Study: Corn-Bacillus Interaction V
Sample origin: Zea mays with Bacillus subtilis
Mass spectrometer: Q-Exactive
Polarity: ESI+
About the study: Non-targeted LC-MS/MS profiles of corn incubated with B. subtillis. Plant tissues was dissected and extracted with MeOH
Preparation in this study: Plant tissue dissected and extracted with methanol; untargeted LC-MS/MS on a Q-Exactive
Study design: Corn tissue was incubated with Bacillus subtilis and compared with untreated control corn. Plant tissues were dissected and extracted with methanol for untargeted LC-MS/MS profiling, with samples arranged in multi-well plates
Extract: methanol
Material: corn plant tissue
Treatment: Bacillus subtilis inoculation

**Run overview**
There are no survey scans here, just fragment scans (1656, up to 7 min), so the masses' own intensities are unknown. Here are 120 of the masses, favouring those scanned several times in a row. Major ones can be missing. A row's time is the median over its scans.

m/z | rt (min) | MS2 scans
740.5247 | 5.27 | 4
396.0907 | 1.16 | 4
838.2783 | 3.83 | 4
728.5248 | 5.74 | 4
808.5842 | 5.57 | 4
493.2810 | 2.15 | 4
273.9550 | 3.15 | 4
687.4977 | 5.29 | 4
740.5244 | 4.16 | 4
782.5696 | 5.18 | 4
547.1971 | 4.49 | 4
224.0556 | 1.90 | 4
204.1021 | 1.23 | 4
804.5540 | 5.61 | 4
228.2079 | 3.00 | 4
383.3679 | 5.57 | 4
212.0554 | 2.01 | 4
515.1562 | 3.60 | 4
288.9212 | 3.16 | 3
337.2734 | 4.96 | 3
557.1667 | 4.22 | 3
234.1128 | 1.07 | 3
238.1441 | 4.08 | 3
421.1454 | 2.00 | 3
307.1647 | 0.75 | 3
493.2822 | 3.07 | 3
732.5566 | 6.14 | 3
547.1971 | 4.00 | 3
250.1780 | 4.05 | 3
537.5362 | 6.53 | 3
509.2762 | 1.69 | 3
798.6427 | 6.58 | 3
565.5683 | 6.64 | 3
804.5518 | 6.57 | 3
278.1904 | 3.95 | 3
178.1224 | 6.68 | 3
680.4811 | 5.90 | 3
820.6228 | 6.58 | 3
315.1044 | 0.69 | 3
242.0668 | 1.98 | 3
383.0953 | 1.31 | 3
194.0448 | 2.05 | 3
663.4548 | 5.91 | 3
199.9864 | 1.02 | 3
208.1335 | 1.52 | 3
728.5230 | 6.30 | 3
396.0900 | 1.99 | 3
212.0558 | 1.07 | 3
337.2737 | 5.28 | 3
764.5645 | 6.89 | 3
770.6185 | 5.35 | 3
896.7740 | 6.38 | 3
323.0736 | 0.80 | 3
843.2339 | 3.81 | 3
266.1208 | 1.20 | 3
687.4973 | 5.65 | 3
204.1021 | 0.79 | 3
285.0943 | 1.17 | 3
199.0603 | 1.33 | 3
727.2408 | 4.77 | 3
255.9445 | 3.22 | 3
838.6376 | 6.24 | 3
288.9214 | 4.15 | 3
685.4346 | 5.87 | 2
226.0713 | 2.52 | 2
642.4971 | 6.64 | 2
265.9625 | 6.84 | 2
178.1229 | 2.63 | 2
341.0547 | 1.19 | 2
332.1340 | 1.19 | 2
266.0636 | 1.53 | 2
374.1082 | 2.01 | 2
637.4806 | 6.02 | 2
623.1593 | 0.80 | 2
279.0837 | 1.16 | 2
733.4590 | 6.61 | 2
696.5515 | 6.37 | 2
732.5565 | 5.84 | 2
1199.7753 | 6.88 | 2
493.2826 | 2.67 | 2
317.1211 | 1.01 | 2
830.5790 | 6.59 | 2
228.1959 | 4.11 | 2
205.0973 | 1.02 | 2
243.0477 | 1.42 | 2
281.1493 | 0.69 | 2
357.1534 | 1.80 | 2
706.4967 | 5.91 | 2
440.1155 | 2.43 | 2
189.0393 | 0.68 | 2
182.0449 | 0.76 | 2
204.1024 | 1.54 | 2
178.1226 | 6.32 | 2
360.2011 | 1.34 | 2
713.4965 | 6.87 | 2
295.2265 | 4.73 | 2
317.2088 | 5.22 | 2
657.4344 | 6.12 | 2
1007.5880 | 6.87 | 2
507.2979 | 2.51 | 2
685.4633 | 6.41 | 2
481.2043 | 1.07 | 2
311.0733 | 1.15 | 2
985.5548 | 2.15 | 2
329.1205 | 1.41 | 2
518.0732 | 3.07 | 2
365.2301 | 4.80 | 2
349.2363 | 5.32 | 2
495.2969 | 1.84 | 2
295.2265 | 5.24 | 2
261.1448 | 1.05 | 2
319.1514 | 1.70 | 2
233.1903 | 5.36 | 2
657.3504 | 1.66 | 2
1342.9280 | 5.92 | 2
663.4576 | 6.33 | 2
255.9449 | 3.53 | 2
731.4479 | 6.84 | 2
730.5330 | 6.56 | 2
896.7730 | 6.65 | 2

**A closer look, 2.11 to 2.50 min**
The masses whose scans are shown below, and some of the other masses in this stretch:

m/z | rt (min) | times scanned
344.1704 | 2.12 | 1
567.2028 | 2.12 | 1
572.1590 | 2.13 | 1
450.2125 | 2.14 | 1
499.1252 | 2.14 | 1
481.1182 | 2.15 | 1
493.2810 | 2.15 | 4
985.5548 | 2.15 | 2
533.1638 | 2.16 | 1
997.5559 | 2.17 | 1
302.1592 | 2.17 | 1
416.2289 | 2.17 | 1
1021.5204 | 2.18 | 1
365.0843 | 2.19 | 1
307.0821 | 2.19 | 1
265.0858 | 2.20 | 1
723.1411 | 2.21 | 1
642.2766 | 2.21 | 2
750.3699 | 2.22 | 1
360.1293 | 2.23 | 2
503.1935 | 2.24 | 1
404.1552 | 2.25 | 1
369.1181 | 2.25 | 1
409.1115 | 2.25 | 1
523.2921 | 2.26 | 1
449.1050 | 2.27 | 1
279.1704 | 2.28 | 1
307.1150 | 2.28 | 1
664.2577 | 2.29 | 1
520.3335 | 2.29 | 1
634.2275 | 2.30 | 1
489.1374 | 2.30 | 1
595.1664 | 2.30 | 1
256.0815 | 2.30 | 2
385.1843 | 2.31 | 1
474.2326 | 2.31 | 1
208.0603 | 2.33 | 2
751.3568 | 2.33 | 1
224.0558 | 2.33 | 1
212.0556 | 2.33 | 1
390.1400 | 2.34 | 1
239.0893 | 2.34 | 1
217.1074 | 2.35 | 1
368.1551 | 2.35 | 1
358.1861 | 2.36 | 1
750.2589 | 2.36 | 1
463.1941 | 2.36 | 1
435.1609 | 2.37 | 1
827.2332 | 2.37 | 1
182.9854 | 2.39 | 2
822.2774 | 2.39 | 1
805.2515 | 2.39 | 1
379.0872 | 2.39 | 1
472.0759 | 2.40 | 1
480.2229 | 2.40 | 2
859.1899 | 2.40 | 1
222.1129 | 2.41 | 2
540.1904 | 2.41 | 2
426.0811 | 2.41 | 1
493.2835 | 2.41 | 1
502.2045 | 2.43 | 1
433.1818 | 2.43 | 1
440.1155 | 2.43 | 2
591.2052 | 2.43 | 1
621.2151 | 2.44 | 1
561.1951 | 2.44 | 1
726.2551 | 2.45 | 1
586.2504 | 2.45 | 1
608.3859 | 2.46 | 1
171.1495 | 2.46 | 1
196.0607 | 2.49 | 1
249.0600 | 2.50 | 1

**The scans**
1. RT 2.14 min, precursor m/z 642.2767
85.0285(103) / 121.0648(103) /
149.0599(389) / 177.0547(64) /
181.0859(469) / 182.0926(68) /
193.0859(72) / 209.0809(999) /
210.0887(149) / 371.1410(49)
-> C30H44NO14+; most likely C30H40O14 as [M+NH4]+. No structure assigned.

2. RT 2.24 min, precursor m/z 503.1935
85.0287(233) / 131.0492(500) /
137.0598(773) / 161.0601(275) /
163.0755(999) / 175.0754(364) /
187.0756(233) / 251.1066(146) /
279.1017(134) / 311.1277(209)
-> Composition C26H31O10+; not identified further.

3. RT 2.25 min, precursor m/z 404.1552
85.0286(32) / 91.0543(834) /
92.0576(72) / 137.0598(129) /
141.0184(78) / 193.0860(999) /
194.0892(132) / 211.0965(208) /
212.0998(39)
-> C17H26NO10+; most likely C17H22O10 as [M+NH4]+. No structure assigned.
Possible structures for C17H22O10 [M+NH4]+ (probability): O=C(Cc1ccccc1)OCC(CO)OC1OC(C(=O)O)C(O)C(O)C1O (in silico) 7% | O=C(Cc1ccccc1)OCC(O)COC1OC(C(=O)O)C(O)C(O)C1O (in silico) 4% | not listed 89%

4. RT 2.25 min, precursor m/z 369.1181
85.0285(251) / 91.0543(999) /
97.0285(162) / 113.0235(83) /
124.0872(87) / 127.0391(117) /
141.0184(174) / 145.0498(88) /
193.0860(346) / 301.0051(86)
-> Comes out with scan 3, and together they fit one molecule, C17H22O10, as [M+NH4]+ there and [M+H-H2O]+ here. The ion is then C17H21O9+.

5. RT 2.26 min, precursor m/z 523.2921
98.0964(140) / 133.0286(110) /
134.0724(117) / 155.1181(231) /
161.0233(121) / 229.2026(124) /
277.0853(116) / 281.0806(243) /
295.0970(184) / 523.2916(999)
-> C29H39N4O5+; most likely C29H38N4O5 as [M+H]+. No structure assigned.
Possible structures for C29H38N4O5 [M+H]+ (probability): Ephedradine B, COc1cc(C2Oc3ccc4cc3C2C(=O)N2CCCCNCCCNC4CC(O)=NCCC2)ccc1O 11% | COc1cc2cc3c1OC(c1ccc(O)cc1)C3C(=O)N1CCCCNCCCNC2CC(=O)NCCC1 6% | COc1ccc(C2Oc3c(O)cc4cc3C2C(=O)N2CCCCNCCCNC4CC(=O)NCCC2)cc1 (in silico) 5% | not listed 78%

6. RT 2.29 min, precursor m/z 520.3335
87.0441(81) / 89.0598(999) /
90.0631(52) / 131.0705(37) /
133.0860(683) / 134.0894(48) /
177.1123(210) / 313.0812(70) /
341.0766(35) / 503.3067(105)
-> Neutral formula C22H46O12 ([M+NH4]+); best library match undecaethylene glycol, SMILES C(CO)OCCOCCOCCOCCOCCOCCOCCOCCOCCOCCO. A positional isomer or stereoisomer could give the same spectrum.

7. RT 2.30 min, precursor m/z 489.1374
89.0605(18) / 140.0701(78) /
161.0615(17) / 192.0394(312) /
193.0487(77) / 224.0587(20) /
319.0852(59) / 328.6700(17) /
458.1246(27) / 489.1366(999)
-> C22H26NaO11+; most likely C22H26O11 as [M+Na]+. No structure assigned.

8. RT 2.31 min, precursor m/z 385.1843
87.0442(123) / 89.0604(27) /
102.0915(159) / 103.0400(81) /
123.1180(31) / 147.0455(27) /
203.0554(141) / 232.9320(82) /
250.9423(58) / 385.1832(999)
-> Fragments with one fitting formula: 102.0915 C5H12NO+, 89.0604 C4H9O2+, 87.0442 C4H7O2+. Possible markers: 89.0604 (polyethylene glycol unit).

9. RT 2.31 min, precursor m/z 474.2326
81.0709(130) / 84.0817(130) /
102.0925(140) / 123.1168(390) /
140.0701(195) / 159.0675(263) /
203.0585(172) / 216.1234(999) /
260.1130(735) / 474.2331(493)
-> Ion formula probably C22H36NO10+.

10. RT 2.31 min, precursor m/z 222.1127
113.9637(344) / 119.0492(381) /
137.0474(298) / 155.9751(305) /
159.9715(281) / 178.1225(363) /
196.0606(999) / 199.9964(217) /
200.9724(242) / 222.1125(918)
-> Losses from the precursor: CO2 to 178.1225. Ion formula probably C12H16NO3+. A better scan would help confirm this. Much of the strong signal is not assigned to this ion.

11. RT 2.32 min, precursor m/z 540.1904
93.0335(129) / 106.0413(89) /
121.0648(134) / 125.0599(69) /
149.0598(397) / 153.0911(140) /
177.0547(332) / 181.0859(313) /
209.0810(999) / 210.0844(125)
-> Fragments with one fitting formula: 125.0599 C7H9O2+, 121.0648 C8H9O+, 93.0335 C6H5O+.

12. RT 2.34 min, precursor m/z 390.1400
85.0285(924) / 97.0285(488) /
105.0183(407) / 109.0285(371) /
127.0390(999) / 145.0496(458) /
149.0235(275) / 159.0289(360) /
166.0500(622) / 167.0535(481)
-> Composition C16H24NO10+; not identified further.

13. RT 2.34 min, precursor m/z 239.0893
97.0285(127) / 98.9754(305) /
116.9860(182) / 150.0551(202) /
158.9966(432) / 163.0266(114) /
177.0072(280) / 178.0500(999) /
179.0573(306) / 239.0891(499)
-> Composition C10H16NaO5+; not identified further. Another ion of the same compound would help confirm this. Much of the strong signal is not assigned to this ion.

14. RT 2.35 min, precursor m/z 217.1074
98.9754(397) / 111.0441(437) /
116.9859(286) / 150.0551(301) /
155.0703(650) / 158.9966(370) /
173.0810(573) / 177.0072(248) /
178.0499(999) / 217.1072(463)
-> Composition C10H17O5+; not identified further. Another ion of the same compound would help confirm this. Much of the strong signal is not assigned to this ion.

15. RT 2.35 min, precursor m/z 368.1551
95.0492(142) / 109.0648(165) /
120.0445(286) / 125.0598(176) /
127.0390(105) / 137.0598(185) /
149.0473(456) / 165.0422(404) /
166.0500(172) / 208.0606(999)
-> Composition C14H26NO10+; not identified further. A better scan would help confirm this.

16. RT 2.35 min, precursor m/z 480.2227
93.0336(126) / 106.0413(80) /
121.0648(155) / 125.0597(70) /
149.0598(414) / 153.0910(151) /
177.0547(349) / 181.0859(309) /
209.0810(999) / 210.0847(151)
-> C24H34NO9+; most likely C24H30O9 as [M+NH4]+. No structure assigned.

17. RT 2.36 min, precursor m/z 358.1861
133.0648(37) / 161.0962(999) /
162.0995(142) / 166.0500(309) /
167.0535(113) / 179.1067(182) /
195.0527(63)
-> Composition C17H28NO7+; not identified further.

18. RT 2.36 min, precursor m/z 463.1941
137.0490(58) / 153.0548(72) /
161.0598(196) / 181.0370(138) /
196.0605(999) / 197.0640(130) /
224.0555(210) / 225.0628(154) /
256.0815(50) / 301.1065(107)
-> C19H31N2O11+; most likely C19H27NO11 as [M+NH4]+. No structure assigned.

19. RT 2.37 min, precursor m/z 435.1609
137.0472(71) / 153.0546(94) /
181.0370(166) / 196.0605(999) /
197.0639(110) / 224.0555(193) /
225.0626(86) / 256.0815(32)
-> C17H27N2O11+; most likely C17H23NO11 as [M+NH4]+. No structure assigned.
Possible structures for C17H23NO11 [M+NH4]+ (probability): HDM2BOA-glucoside, COc1ccc2c(c1OC)OC(OC1OC(CO)C(O)C(O)C1O)C(=O)N2OC 48% | not listed 52%

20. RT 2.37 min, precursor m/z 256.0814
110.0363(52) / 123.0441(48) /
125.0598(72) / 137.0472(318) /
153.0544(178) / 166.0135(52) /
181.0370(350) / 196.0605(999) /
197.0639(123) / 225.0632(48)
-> C11H14NO6+; most likely C11H13NO6 as [M+H]+. No structure assigned.

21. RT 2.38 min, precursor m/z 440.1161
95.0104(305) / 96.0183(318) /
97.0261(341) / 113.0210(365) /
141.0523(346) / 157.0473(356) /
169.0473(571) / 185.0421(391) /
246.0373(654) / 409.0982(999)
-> Appears at about the same time as scan 19, and together they fit one molecule, C17H23NO11, as [M+NH4]+ there and [M+Na]+ here. The ion is then C17H23NNaO11+.
Possible structures for C17H23NO11 [M+Na]+ (probability): HDM2BOA-glucoside, COc1ccc2c(c1OC)OC(OC1OC(CO)C(O)C(O)C1O)C(=O)N2OC 44% | not listed 56%

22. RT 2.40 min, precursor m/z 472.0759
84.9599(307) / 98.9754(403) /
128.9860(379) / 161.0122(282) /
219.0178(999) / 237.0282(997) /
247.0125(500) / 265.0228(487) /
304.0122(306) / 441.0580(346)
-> Reads as metal adduct ion.

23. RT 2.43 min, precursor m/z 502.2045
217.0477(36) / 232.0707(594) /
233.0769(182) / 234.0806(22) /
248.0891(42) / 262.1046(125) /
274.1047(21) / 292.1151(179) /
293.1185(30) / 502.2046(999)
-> C24H33NNaO9+; most likely C24H33NO9 as [M+Na]+. No structure assigned.
Possible structures for C24H33NO9 [M+Na]+ (probability): COc1cc(C(NCCO)C(CO)Oc2c(OC)cc(C=CCO)cc2OC)cc(OC)c1O (in silico) 20% | not listed 80%

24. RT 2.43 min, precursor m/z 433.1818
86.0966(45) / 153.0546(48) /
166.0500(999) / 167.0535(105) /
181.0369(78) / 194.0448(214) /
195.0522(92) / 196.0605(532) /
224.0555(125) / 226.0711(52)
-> C18H29N2O10+; most likely C18H25NO10 as [M+NH4]+. No structure assigned.

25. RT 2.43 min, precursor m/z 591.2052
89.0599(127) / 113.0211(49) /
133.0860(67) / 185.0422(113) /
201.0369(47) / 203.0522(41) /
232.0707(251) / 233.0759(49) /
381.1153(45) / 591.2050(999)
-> C27H36NaO13+; most likely C27H36O13 as [M+Na]+. No structure assigned.
Possible structures for C27H36O13 [M+Na]+ (probability): Citrusin B, COc1cc(C(O)C(CO)Oc2c(OC)cc(C=CCO)cc2OC)ccc1OC1OC(CO)C(O)C(O)C1O 6% | COc1cc(C(O)C(COC2OC(CO)C(O)C(O)C2O)Oc2c(OC)cc(C=CCO)cc2OC)ccc1O 5% | Guaiacylglycerol beta-sinapyl ether 7-O-glucoside, COc1cc(C(OC2OC(CO)C(O)C(O)C2O)C(CO)Oc2c(OC)cc(C=CCO)cc2OC)ccc1O 5% | not listed 84%

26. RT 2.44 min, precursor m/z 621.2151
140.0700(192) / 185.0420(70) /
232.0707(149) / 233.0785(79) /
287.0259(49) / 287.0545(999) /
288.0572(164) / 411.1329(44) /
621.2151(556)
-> C28H38NaO14+; most likely C28H38O14 as [M+Na]+. No structure assigned.
Possible structures for C28H38O14 [M+Na]+ (probability): COc1cc(C(O)C(COC2OC(CO)C(O)C(O)C2O)Oc2c(OC)cc(CC=CO)cc2OC)cc(OC)c1O 10% | COc1cc(C(OC2OC(CO)C(O)C(O)C2O)C(CO)Oc2c(OC)cc(C=CCO)cc2OC)cc(OC)c1O 9% | COc1cc(C=CCO)cc(OC)c1OC(CO)C(O)c1cc(OC)c(OC2OC(CO)C(O)C(O)C2O)c(OC)c1 4% | not listed 77%

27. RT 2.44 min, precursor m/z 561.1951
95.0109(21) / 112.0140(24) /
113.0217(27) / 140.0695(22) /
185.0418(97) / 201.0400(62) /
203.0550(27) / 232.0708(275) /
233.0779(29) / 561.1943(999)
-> C26H34NaO12+; most likely C26H34O12 as [M+Na]+. No structure assigned.

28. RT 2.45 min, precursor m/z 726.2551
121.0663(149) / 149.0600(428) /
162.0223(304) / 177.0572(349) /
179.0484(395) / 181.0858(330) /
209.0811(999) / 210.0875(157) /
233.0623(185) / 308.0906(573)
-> Ion formula probably C32H44N3O14S+.
Possible structures for C32H43N3O14S [M+H]+ (probability): COc1cc(C(SCC(NC(=O)CCC(N)C(=O)O)C(=O)NCC(=O)O)C(CO)Oc2c(OC)cc(C=CCO)cc2OC)cc(OC)c1O (in silico) 12% | not listed 88%

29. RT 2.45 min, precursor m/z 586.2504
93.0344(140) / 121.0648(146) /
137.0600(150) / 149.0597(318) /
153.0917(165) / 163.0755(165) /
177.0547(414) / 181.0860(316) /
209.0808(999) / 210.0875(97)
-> Appears at about the same time as scan 25, and the two masses fit one molecule, C27H36O13, as [M+Na]+ there and [M+NH4]+ here. [M+NH4]+ of C27H36O13; a weak lead is Citrusin B, COc1cc(C(O)C(CO)Oc2c(OC)cc(C=CCO)cc2OC)ccc1OC1OC(CO)C(O)C(O)C1O or something close to it.
Possible structures for C27H36O13 [M+NH4]+ (probability): Citrusin B, COc1cc(C(O)C(CO)Oc2c(OC)cc(C=CCO)cc2OC)ccc1OC1OC(CO)C(O)C(O)C1O 30% | Guaiacylglycerol beta-sinapyl ether 7-O-glucoside, COc1cc(C(OC2OC(CO)C(O)C(O)C2O)C(CO)Oc2c(OC)cc(C=CCO)cc2OC)ccc1O 11% | COc1cc(C(O)C(CO)Oc2c(OC)cc(C=CCOC3OC(CO)C(O)C(O)C3O)cc2OC)ccc1O 3% | not listed 56%

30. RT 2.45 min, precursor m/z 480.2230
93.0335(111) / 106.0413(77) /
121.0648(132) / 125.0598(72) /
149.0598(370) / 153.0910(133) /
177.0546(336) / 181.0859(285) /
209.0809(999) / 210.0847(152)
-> Appears at about the same time as scan 23, and together they fit one molecule, C24H33NO9, as [M+Na]+ there and [M+H]+ here. The ion is then C24H34NO9+.

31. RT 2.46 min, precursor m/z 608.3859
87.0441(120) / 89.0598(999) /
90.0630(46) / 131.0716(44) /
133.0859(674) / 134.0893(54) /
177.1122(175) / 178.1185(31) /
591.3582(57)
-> Formula C26H54O14, ion [M+NH4]+. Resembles HO-PEG13-OH (O(CCOCCOCCOCCOCCO)CCOCCOCCOCCOCCOCCOCCOCCO) but not peak for peak; possibly an isomer.

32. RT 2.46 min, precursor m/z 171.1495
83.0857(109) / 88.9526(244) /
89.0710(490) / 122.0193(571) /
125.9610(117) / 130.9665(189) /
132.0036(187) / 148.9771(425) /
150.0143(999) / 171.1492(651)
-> Ion formula probably C9H19N2O+. Another ion of the same compound would help confirm this. Much of the strong signal is not assigned to this ion.

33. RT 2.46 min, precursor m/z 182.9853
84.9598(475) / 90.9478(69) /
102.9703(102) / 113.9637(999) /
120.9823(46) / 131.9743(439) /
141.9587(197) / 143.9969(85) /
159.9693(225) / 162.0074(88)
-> Reads as inorganic or metal-containing ion.

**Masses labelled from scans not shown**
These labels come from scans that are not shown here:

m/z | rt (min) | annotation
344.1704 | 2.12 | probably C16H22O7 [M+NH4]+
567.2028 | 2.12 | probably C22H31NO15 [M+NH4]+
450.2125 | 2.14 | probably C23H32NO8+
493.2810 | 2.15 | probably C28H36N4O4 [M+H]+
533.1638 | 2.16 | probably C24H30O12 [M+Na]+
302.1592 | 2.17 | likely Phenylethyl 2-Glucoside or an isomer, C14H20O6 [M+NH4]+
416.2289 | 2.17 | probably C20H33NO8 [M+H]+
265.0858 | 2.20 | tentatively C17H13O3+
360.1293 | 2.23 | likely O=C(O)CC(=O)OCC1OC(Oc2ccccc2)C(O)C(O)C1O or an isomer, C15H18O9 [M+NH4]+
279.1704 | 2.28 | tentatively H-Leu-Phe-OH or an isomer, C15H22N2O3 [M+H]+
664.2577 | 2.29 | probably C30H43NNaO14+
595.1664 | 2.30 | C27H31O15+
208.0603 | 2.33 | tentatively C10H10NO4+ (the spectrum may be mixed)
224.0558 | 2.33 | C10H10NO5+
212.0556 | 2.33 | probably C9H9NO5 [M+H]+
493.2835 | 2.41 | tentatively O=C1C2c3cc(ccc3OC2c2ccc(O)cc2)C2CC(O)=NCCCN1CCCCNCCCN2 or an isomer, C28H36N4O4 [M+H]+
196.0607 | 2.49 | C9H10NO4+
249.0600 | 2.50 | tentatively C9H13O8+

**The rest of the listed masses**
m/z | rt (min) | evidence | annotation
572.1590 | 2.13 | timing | probably [M+Na]+ of the molecule that gives 567.2028 (C22H31NO15)
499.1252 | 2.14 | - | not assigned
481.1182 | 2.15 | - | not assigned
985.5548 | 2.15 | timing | probably [2M+H]+ of the molecule that gives 493.2810 (C28H36N4O4)
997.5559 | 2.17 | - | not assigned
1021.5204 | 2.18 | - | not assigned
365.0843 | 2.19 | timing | probably [M+Na]+ of the molecule that gives 360.1293 (likely O=C(O)CC(=O)OCC1OC(Oc2ccccc2)C(O)C(O)C1O or an isomer)
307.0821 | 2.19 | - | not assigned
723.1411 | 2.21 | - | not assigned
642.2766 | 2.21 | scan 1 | probably C30H40O14 [M+NH4]+
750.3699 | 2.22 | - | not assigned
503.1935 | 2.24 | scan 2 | C26H31O10+
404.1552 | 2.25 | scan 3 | probably C17H22O10 [M+NH4]+
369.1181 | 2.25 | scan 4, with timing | probably [M+H-H2O]+ of the molecule that gives 404.1552 (C17H22O10)
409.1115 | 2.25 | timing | probably [M+Na]+ of the molecule that gives 404.1552 (C17H22O10)
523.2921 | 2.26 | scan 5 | probably C29H38N4O5 [M+H]+
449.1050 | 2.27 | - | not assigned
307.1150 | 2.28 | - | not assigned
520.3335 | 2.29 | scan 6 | putatively undecaethylene glycol, C22H46O12 [M+NH4]+, usually a lab contaminant
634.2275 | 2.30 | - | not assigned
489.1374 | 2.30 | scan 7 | probably C22H26O11 [M+Na]+
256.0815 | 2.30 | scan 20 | probably C11H13NO6 [M+H]+
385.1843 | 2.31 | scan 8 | not assigned
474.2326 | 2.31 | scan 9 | tentatively C22H36NO10+
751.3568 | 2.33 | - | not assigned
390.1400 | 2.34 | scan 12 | C16H24NO10+
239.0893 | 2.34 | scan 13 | probably C10H16NaO5+ (the spectrum may be mixed)
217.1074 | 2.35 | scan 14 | probably C10H17O5+ (the spectrum may be mixed)
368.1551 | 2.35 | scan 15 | probably C14H26NO10+
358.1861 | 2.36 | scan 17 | C17H28NO7+
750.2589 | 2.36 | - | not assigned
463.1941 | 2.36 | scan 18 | probably C19H27NO11 [M+NH4]+
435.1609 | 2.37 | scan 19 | probably C17H23NO11 [M+NH4]+
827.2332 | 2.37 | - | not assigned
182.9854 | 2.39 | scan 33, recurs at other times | probably an inorganic or metal-containing ion (perhaps background, or a peak's tail)
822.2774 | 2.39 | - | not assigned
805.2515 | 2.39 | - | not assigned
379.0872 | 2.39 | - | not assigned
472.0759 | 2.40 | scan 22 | probably a metal adduct ion
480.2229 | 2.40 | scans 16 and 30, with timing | probably [M+H]+ of the molecule that gives 502.2045 (C24H33NO9)
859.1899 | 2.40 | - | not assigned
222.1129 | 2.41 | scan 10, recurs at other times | tentatively C12H16NO3+ (the spectrum may be mixed) (perhaps background, or a peak's tail)
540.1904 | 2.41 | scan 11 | not assigned
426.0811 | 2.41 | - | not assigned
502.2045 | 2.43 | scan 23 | probably C24H33NO9 [M+Na]+
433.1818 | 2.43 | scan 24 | probably C18H25NO10 [M+NH4]+
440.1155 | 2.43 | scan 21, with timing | probably [M+Na]+ of the molecule that gives 435.1609 (C17H23NO11)
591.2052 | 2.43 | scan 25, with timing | probably [M+Na]+ of the molecule that gives 586.2504 (tentatively Citrusin B or an isomer)
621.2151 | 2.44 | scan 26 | probably C28H38O14 [M+Na]+
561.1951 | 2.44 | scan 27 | probably C26H34O12 [M+Na]+
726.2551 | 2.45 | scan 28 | tentatively C32H44N3O14S+
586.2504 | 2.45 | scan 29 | tentatively Citrusin B or an isomer, C27H36O13 [M+NH4]+
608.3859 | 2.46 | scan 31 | tentatively HO-PEG13-OH or an isomer, C26H54O14 [M+NH4]+, usually a lab contaminant
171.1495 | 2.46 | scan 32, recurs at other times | tentatively C9H19N2O+ (the spectrum may be mixed) (perhaps background, or a peak's tail)

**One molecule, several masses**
- At 2.12 min, 2 masses probably come from one molecule, C22H31NO15: 567.2028 [M+NH4]+ and 572.1590 [M+Na]+.
- At 2.15 min, 2 masses probably come from one molecule, C28H36N4O4: 493.2810 [M+H]+ and 985.5548 [2M+H]+.
- At 2.23 min, 2 masses probably come from one molecule, likely O=C(O)CC(=O)OCC1OC(Oc2ccccc2)C(O)C(O)C1O or an isomer (C15H18O9): 360.1293 [M+NH4]+ and 365.0843 [M+Na]+.
- At 2.25 min, 3 masses probably come from one molecule, C17H22O10: 404.1552 [M+NH4]+, 409.1115 [M+Na]+ and 369.1181 [M+H-H2O]+.
- At 2.37 min, 2 masses probably come from one molecule, C17H23NO11: 435.1609 [M+NH4]+ and 440.1155 [M+Na]+.
- At 2.43 min, 2 masses probably come from one molecule, C24H33NO9: 502.2045 [M+Na]+ and 480.2229 [M+H]+.
- At 2.45 min, 2 masses probably come from one molecule, tentatively Citrusin B or an isomer (C27H36O13): 586.2504 [M+NH4]+ and 591.2052 [M+Na]+.